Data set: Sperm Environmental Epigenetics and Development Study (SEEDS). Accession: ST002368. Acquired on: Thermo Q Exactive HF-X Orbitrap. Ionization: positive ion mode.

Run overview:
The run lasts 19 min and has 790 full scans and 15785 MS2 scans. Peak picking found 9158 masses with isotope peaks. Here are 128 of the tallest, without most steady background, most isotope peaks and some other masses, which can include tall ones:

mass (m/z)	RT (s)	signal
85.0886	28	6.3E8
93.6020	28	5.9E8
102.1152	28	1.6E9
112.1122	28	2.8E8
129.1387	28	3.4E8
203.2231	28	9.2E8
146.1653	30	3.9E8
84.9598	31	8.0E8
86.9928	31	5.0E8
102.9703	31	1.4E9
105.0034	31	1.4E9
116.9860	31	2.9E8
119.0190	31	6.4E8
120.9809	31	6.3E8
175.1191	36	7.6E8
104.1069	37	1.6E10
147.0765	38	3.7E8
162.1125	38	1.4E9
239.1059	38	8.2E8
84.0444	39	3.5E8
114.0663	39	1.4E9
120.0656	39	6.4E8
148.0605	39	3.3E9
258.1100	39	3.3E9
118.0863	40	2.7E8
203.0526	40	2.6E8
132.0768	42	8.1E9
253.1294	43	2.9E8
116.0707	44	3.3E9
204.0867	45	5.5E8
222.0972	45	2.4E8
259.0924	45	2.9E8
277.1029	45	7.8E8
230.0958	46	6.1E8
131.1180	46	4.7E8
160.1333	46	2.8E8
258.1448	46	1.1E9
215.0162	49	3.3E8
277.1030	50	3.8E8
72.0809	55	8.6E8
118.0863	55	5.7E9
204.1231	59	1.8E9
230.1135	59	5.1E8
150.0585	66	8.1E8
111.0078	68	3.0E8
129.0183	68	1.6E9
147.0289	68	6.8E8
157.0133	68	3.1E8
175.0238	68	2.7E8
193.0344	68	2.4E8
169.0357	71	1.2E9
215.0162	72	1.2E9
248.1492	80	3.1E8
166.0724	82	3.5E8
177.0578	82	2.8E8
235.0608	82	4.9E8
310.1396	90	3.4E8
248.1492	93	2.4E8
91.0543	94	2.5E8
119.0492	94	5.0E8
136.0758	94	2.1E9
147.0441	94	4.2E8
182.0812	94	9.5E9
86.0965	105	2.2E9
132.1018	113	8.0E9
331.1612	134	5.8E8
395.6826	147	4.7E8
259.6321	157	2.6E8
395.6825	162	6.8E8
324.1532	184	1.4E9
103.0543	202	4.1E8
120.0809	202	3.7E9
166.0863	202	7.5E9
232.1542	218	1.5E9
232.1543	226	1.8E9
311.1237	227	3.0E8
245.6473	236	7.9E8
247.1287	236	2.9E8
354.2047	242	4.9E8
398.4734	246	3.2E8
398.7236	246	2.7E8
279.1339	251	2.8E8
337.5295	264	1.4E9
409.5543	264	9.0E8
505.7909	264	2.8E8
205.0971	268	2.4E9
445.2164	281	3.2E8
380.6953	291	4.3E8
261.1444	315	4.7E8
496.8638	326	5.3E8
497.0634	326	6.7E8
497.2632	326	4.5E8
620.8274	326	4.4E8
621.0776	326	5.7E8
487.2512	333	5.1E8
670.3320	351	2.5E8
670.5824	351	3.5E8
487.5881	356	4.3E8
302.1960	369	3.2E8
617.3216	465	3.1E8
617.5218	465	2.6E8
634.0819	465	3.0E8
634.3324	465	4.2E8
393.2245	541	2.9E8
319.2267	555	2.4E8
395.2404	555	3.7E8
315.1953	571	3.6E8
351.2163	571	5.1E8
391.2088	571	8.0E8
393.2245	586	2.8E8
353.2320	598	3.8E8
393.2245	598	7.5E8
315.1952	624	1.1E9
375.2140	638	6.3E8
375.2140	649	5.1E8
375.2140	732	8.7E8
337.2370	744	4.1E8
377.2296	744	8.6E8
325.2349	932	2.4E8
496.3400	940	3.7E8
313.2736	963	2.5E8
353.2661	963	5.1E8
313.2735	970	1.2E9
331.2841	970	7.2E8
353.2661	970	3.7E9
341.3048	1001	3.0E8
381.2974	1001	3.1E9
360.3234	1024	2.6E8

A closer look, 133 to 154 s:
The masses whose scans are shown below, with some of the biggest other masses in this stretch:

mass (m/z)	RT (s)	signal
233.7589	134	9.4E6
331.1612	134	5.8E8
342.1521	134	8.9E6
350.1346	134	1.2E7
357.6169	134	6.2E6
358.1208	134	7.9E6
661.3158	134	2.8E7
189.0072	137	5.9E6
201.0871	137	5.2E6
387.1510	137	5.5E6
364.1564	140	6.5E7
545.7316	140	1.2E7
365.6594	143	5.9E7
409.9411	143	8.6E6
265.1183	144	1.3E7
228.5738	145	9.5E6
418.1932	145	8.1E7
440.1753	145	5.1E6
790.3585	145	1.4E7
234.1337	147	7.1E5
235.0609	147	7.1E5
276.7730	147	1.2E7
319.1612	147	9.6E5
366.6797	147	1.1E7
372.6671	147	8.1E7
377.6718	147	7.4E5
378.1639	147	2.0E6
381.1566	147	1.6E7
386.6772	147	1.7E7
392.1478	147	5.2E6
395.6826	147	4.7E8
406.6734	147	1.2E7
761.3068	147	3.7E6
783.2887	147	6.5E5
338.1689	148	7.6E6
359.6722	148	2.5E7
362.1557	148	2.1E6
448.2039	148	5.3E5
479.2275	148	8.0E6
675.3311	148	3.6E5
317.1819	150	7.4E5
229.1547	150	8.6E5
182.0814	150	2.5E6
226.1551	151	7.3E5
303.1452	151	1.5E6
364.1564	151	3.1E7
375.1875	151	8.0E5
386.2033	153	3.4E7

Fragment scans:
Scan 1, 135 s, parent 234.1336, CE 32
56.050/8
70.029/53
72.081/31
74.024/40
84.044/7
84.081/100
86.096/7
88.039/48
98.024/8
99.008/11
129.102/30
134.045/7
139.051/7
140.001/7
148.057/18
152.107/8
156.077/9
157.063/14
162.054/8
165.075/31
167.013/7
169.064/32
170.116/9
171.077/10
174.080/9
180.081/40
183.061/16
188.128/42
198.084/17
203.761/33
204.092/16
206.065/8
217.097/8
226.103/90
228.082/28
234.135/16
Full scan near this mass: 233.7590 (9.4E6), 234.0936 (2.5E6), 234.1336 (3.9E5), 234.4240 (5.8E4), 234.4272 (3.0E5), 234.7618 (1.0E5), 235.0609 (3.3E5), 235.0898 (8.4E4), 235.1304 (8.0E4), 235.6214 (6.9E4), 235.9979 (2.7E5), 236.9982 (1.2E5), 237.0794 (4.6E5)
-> C10H20NO5+; most likely C10H19NO5 as [M+H]+. No structure assigned. The spectrum may be mixed.

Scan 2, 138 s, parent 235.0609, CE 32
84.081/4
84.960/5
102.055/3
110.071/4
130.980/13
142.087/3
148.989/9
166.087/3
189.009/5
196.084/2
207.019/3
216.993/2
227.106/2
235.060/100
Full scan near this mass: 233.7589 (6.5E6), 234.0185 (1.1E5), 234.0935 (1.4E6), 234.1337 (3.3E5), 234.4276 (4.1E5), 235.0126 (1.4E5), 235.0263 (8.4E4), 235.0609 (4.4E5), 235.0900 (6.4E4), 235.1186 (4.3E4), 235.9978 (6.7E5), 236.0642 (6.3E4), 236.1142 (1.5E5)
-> By mass alone: 110.071 C5H8N3+, 102.055 C4H8NO2+, 84.081 C5H10N+. Often a marker: 110.071 (histidine immonium), 84.081 (lysine or pipecolate immonium); isomers are possible. The spectrum may be mixed.

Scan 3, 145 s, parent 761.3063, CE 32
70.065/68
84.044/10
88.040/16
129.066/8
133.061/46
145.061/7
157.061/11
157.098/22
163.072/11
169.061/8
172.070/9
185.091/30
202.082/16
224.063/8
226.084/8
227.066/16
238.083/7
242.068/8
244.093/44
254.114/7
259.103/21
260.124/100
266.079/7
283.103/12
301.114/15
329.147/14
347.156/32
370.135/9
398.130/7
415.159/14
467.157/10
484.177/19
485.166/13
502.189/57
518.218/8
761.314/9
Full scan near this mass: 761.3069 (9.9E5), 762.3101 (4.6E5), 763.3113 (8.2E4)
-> C28H45N10O15+; most likely C28H44N10O15 as [M+H]+. No structure assigned. Class: Polypeptides.
Fragment ions: 761.314 C28H45N10O15+ (precursor); 266.079 C12H8N7O+; 260.124 C10H18N3O5+; 254.114 C11H16N3O4+; 244.093 C9H14N3O5+; 242.068 C11H8N5O2+; 227.066 C9H11N2O5+; 226.084 C10H8N7+; 202.082 C7H12N3O4+; 185.091 C6H11N5O2+•; 169.061 C7H9N2O3+; 163.072 C5H11N2O4+; 157.098 C7H13N2O2+; 157.061 C6H9N2O3+; 145.061 C5H9N2O3+; 133.061 C4H9N2O3+; 129.066 C5H9N2O2+; 88.040 C3H6NO2+; 84.044 C4H6NO+; 70.065 C4H8N+
Ranked candidates for C28H44N10O15 [M+H]+: NC(=O)CCC(NC(=O)C(N)CC(=O)O)C(=O)NCC(=O)NC(CC(N)=O)C(=O)NC(CO)C(=O)N1CCCC1C(=O)NC(CO)C(=O)NCC(=O)O (in silico), p=0.11; something else, p=0.89

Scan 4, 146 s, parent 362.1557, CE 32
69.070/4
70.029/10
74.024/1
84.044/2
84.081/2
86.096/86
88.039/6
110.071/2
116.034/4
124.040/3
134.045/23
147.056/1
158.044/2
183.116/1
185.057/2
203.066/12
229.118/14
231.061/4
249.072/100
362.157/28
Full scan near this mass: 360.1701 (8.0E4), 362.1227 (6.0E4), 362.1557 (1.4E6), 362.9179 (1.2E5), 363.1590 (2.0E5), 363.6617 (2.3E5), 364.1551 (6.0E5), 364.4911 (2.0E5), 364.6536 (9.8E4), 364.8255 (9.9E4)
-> Tentatively Ile-Asp-Asp, CCC(C)C(N)C(=O)NC(CC(=O)O)C(=O)NC(CC(=O)O)C(=O)O or a related isomer (C14H23N3O8, [M+H]+).
Fragment ions: 362.157 C14H24N3O8+ (precursor); 249.072 C8H13N2O7+; 231.061 C8H11N2O6+; 229.118 C10H17N2O4+; 203.066 C7H11N2O5+; 134.045 C4H8NO4+; 116.034 C4H6NO3+; 88.039 C3H6NO2+; 86.096 C5H12N+; 70.029 C3H4NO+; 69.070 C5H9+
Ranked candidates for C14H23N3O8 [M+H]+: Ile-Asp-Asp, CCC(C)C(N)C(=O)NC(CC(=O)O)C(=O)NC(CC(=O)O)C(=O)O, p=0.04; CC(C)CC(N)C(=O)NC(CC(=O)NC(CC(=O)O)C(=O)O)C(=O)O (in silico), p=0.04; Leu-Asp-Asp, CC(C)CC(N)C(=O)NC(CC(=O)O)C(=O)NC(CC(=O)O)C(=O)O, p=0.03; something else, p=0.89

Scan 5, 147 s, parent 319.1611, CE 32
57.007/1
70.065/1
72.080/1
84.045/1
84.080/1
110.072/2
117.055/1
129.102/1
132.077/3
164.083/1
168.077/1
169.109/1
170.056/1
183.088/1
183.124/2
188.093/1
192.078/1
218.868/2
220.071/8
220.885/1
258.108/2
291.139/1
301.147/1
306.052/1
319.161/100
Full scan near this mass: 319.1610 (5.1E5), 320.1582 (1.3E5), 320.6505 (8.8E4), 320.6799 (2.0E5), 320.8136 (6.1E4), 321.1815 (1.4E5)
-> The ion is C12H23N4O6+. Another ion of the same compound would help confirm this.
Fragment ions: 319.161 C12H23N4O6+ (precursor); 258.108 C10H16N3O5+ (C2H7NO lost); 220.071 C10H10N3O3+; 192.078 C9H10N3O2+; 188.093 C8H14NO4+; 183.124 C8H15N4O+; 183.088 C7H11N4O2+; 170.056 C6H8N3O3+; 169.109 C7H13N4O+; 168.077 C7H10N3O2+; 132.077 C4H10N3O2+; 129.102 C6H13N2O+; 117.055 C5H9O3+; 110.072 C5H8N3+; 84.080 C5H10N+; 84.045 C4H6NO+; 72.080 C4H10N+; 70.065 C4H8N+

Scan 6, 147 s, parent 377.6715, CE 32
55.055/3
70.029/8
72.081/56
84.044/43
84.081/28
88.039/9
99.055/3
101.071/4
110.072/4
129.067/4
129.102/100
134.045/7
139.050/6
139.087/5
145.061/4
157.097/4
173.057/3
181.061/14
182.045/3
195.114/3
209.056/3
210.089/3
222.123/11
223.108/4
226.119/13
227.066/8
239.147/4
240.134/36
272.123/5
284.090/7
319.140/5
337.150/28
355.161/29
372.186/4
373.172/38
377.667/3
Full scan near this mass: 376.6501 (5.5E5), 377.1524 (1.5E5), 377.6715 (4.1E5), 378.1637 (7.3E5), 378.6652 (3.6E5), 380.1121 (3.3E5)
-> By mass alone: 139.087 C7H11N2O+, 139.050 C6H7N2O2+, 129.102 C6H13N2O+, 88.039 C3H6NO2+, 84.081 C5H10N+, 84.044 C4H6NO+, 72.081 C4H10N+, 70.029 C3H4NO+. Often a marker: 84.081 (lysine or pipecolate immonium), 84.044 (glutamate or glutamine fragment); isomers are possible. The spectrum may be mixed.

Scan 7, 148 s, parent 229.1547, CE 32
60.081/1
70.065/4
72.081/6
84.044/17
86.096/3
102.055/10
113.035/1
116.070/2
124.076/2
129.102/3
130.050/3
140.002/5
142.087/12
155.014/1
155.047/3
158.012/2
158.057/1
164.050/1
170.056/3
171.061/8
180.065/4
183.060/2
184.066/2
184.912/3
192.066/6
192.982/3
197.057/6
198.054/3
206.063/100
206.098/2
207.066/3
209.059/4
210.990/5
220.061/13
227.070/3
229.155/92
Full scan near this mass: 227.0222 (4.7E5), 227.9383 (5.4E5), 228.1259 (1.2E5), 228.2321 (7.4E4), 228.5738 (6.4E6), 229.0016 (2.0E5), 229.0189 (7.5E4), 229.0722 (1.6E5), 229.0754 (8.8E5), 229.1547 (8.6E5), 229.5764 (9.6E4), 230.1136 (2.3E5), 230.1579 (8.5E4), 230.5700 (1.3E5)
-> The ion is C11H21N2O3+. A better scan would help confirm this. The spectrum may be mixed.

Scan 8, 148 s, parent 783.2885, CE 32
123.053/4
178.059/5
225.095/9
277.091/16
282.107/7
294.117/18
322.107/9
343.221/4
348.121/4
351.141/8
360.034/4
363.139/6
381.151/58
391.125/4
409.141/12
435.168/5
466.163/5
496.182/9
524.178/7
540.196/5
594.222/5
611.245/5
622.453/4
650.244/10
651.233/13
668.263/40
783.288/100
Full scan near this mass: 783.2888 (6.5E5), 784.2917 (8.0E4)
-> Appears at about the same time as scan 3, and the two masses fit one molecule, C28H44N10O15, as [M+H]+ there and [M+Na]+ here. That would make the ion C28H44N10NaO15+.
Fragment ions: 783.288 C28H44N10NaO15+ (precursor); 650.244 C27H36N7O12+; 123.053 C4H8N2NaO+

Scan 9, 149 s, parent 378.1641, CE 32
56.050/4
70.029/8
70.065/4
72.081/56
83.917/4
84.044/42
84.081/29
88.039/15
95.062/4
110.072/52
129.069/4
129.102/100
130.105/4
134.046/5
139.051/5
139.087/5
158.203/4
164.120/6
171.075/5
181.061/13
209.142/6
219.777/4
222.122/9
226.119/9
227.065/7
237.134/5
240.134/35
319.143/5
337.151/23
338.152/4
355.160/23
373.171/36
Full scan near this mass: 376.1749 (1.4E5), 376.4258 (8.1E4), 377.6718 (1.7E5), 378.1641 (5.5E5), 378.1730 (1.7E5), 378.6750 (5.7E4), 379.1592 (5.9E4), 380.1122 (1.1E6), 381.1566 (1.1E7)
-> By mass alone: 139.051 C6H7N2O2+, 134.046 C5H4N5+, 129.102 C6H13N2O+, 110.072 C5H8N3+, 88.039 C3H6NO2+, 84.081 C5H10N+, 84.044 C4H6NO+, 72.081 C4H10N+, 70.029 C3H4NO+. Often a marker: 110.072 (histidine immonium), 84.081 (lysine or pipecolate immonium), 84.044 (glutamate or glutamine fragment); isomers are possible.

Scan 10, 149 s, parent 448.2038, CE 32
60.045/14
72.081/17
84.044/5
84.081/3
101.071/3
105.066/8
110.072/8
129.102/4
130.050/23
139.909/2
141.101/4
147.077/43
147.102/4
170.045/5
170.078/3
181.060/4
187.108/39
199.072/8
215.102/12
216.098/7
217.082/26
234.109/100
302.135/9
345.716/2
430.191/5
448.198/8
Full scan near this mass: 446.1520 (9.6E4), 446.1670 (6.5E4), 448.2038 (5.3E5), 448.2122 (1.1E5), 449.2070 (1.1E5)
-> C17H30N5O9+; most likely C17H29N5O9 as [M+H]+. No structure assigned. Class: Polypeptides.
Fragment ions: 302.135 C12H20N3O6+; 234.109 C8H16N3O5+; 217.082 C8H13N2O5+; 216.098 C8H14N3O4+; 215.102 C9H15N2O4+; 199.072 C8H11N2O4+; 187.108 C8H15N2O3+; 170.045 C7H8NO4+; 147.102 C7H15O3+; 147.077 C5H11N2O3+; 130.050 C5H8NO3+; 110.072 C5H8N3+; 105.066 C3H9N2O2+; 84.044 C4H6NO+; 72.081 C4H10N+; 60.045 C2H6NO+
Ranked candidates for C17H29N5O9 [M+H]+: CC(C)C(NC(=O)C(N)CC(=O)O)C(=O)NC(CO)C(=O)NC(CCC(N)=O)C(=O)O (in silico), p=0.18; something else, p=0.82

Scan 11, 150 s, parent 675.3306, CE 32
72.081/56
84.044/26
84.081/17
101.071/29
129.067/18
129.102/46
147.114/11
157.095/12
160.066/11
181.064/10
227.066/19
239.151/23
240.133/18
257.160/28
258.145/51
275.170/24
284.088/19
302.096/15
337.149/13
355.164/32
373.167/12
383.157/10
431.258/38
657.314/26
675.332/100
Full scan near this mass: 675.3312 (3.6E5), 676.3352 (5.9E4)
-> By mass alone: 101.071 C4H9N2O+, 84.081 C5H10N+, 84.044 C4H6NO+, 72.081 C4H10N+. Often a marker: 84.081 (lysine or pipecolate immonium), 84.044 (glutamate or glutamine fragment); isomers are possible.

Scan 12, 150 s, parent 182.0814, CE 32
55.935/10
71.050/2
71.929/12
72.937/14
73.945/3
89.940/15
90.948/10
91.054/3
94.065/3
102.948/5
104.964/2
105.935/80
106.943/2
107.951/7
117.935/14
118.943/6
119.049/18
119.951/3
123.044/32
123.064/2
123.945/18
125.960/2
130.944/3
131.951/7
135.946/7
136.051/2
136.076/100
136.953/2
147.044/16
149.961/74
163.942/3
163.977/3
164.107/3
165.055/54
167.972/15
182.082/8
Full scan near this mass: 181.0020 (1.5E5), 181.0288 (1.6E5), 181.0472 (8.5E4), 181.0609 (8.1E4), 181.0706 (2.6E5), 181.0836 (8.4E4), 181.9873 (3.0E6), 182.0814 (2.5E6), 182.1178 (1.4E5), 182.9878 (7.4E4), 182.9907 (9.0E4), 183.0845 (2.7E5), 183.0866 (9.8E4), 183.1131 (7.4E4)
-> C9H11NO3, seen as [M+H]+; assigned to Tyrosine, NC(Cc1ccc(O)cc1)C(=O)O. Much of the strong signal is not assigned to this ion. The spectrum may be mixed.

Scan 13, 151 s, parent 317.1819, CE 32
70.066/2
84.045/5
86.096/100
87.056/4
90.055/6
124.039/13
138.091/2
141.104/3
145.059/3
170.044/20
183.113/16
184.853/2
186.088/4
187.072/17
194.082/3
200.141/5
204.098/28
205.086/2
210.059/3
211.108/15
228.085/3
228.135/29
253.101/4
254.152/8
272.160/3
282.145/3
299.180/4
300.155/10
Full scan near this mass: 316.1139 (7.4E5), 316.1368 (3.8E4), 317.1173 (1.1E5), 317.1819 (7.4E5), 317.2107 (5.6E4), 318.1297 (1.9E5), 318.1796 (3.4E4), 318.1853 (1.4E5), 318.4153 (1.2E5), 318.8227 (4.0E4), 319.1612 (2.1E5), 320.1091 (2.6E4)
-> Tentatively Leu-Asn-Ala, CC(C)CC(N)C(=O)NC(CC(N)=O)C(=O)NC(C)C(=O)O or a related isomer (C13H24N4O5, [M+H]+). Class: Polypeptides.
Fragment ions: 300.155 C13H22N3O5+ (NH3 lost); 228.135 C10H18N3O3+ (C3H7NO2 lost); 211.108 C10H15N2O3+; 204.098 C7H14N3O4+; 187.072 C7H11N2O4+; 183.113 C9H15N2O2+; 170.044 C7H8NO4+; 124.039 C6H6NO2+; 90.055 C3H8NO2+; 87.056 C3H7N2O+; 86.096 C5H12N+; 84.045 C4H6NO+
Ranked candidates for C13H24N4O5 [M+H]+: Leu-Asn-Ala, CC(C)CC(N)C(=O)NC(CC(N)=O)C(=O)NC(C)C(=O)O, p=0.16; Ile-Asn-Ala, CCC(C)C(N)C(=O)NC(CC(N)=O)C(=O)NC(C)C(=O)O, p=0.13; something else, p=0.71

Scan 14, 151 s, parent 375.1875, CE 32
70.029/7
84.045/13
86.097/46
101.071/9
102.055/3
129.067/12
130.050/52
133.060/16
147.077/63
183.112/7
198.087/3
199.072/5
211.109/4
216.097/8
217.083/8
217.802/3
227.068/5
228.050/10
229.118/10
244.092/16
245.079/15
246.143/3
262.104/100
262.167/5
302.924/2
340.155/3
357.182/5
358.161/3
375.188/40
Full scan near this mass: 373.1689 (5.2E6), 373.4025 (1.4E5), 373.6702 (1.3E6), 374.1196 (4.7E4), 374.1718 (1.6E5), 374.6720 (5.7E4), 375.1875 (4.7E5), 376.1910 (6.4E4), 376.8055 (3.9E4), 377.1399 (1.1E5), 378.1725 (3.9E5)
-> C15H27N4O7+; most likely C15H26N4O7 as [M+H]+. No structure assigned. Class: Carboxylic acids and derivatives.
Fragment ions: 375.188 C15H27N4O7+ (precursor); 262.104 C9H16N3O6+; 245.079 C12H11N3O3+•; 229.118 C10H17N2O4+; 228.050 C9H10NO6+; 217.083 C8H13N2O5+; 199.072 C8H11N2O4+; 183.112 C9H15N2O2+; 147.077 C5H11N2O3+; 133.060 C4H9N2O3+; 130.050 C5H8NO3+; 129.067 C5H9N2O2+; 101.071 C4H9N2O+; 86.097 C5H12N+; 84.045 C4H6NO+; 70.029 C3H4NO+

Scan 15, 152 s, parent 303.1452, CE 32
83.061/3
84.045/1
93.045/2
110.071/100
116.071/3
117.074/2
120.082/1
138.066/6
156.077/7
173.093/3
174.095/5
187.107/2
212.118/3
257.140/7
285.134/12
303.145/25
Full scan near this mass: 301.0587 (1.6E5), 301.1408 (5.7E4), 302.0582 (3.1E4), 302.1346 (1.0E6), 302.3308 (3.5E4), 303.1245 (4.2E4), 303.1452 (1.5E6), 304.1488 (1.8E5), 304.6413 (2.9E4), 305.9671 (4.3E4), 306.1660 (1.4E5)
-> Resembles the [M+H]+ spectrum of a known compound (O=C(Cc1ccccc1)NC(Cc1cnc[nH]1)C(=O)O, m/z 274.1186); the precursor differs by +CH3N. So [M+H]+ of C15H18N4O3. The link is tentative.
Fragment ions: 303.145 C15H19N4O3+ (precursor); 257.140 C14H17N4O+ (CH2O2 lost); 156.077 C6H10N3O2+; 120.082 C8H10N+; 110.071 C5H8N3+; 93.045 C5H5N2+; 83.061 C4H7N2+

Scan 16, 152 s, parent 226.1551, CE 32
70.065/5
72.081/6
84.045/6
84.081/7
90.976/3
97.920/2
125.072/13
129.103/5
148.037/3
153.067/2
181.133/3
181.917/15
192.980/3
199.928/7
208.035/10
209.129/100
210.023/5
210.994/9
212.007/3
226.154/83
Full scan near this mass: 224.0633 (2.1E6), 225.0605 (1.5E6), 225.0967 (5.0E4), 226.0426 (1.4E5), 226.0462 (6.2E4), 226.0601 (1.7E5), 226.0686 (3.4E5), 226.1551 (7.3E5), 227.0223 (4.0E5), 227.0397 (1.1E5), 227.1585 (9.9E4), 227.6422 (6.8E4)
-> C11H20N3O2+; most likely C11H19N3O2 as [M+H]+. No structure assigned. Class: Carboxylic acids and derivatives.
Fragment ions: 226.154 C11H20N3O2+ (precursor); 209.129 C11H17N2O2+ (NH3 lost); 129.103 C6H13N2O+ (C5H7NO lost); 125.072 C6H9N2O+; 84.081 C5H10N+; 84.045 C4H6NO+; 72.081 C4H10N+; 70.065 C4H8N+
Ranked candidates for C11H19N3O2 [M+H]+: NCCCCC1NC(=O)C2CCCN2C1=O, p=0.40; something else, p=0.60

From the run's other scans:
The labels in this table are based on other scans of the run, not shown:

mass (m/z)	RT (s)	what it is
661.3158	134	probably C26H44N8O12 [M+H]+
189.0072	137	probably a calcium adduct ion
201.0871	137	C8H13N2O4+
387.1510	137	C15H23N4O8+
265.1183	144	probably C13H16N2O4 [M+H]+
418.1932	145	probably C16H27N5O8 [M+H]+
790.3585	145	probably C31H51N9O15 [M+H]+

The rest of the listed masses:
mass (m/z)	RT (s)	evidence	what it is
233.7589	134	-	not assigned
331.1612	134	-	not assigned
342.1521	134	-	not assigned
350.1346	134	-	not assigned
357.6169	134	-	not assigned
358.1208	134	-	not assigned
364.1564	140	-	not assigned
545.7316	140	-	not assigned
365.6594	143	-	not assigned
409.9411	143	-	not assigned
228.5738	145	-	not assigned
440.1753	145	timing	probably [M+Na]+ of the molecule that gives 418.1932 (C16H27N5O8)
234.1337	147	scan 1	probably C10H19NO5 [M+H]+ (the spectrum may be mixed)
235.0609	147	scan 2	not assigned
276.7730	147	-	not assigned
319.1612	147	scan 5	probably C12H23N4O6+
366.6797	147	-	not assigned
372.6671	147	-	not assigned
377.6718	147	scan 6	not assigned
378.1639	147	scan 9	not assigned
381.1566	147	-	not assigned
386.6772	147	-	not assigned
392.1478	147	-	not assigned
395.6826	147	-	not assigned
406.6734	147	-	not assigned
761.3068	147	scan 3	probably C28H44N10O15 [M+H]+
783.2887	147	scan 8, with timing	probably [M+Na]+ of the molecule that gives 761.3068 (C28H44N10O15)
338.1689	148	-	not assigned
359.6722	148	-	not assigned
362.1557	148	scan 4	tentatively Ile-Asp-Asp or an isomer, C14H23N3O8 [M+H]+
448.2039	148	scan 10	probably C17H29N5O9 [M+H]+
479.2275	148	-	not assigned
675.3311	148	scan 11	not assigned
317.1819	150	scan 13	tentatively Leu-Asn-Ala or an isomer, C13H24N4O5 [M+H]+
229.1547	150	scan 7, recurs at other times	probably C11H21N2O3+ (the spectrum may be mixed) (perhaps background, or a peak's tail)
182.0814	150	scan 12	likely Tyrosine, C9H11NO3 [M+H]+ (the spectrum may be mixed)
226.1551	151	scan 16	probably C11H19N3O2 [M+H]+
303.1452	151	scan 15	probably C15H18N4O3 [M+H]+
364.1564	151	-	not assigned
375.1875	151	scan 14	probably C15H26N4O7 [M+H]+
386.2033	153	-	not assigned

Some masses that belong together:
- At 145 s, 2 masses probably come from one molecule, C16H27N5O8: 418.1932 [M+H]+ and 440.1753 [M+Na]+.
- At 147 s, 2 masses probably come from one molecule, C28H44N10O15: 761.3068 [M+H]+ and 783.2887 [M+Na]+.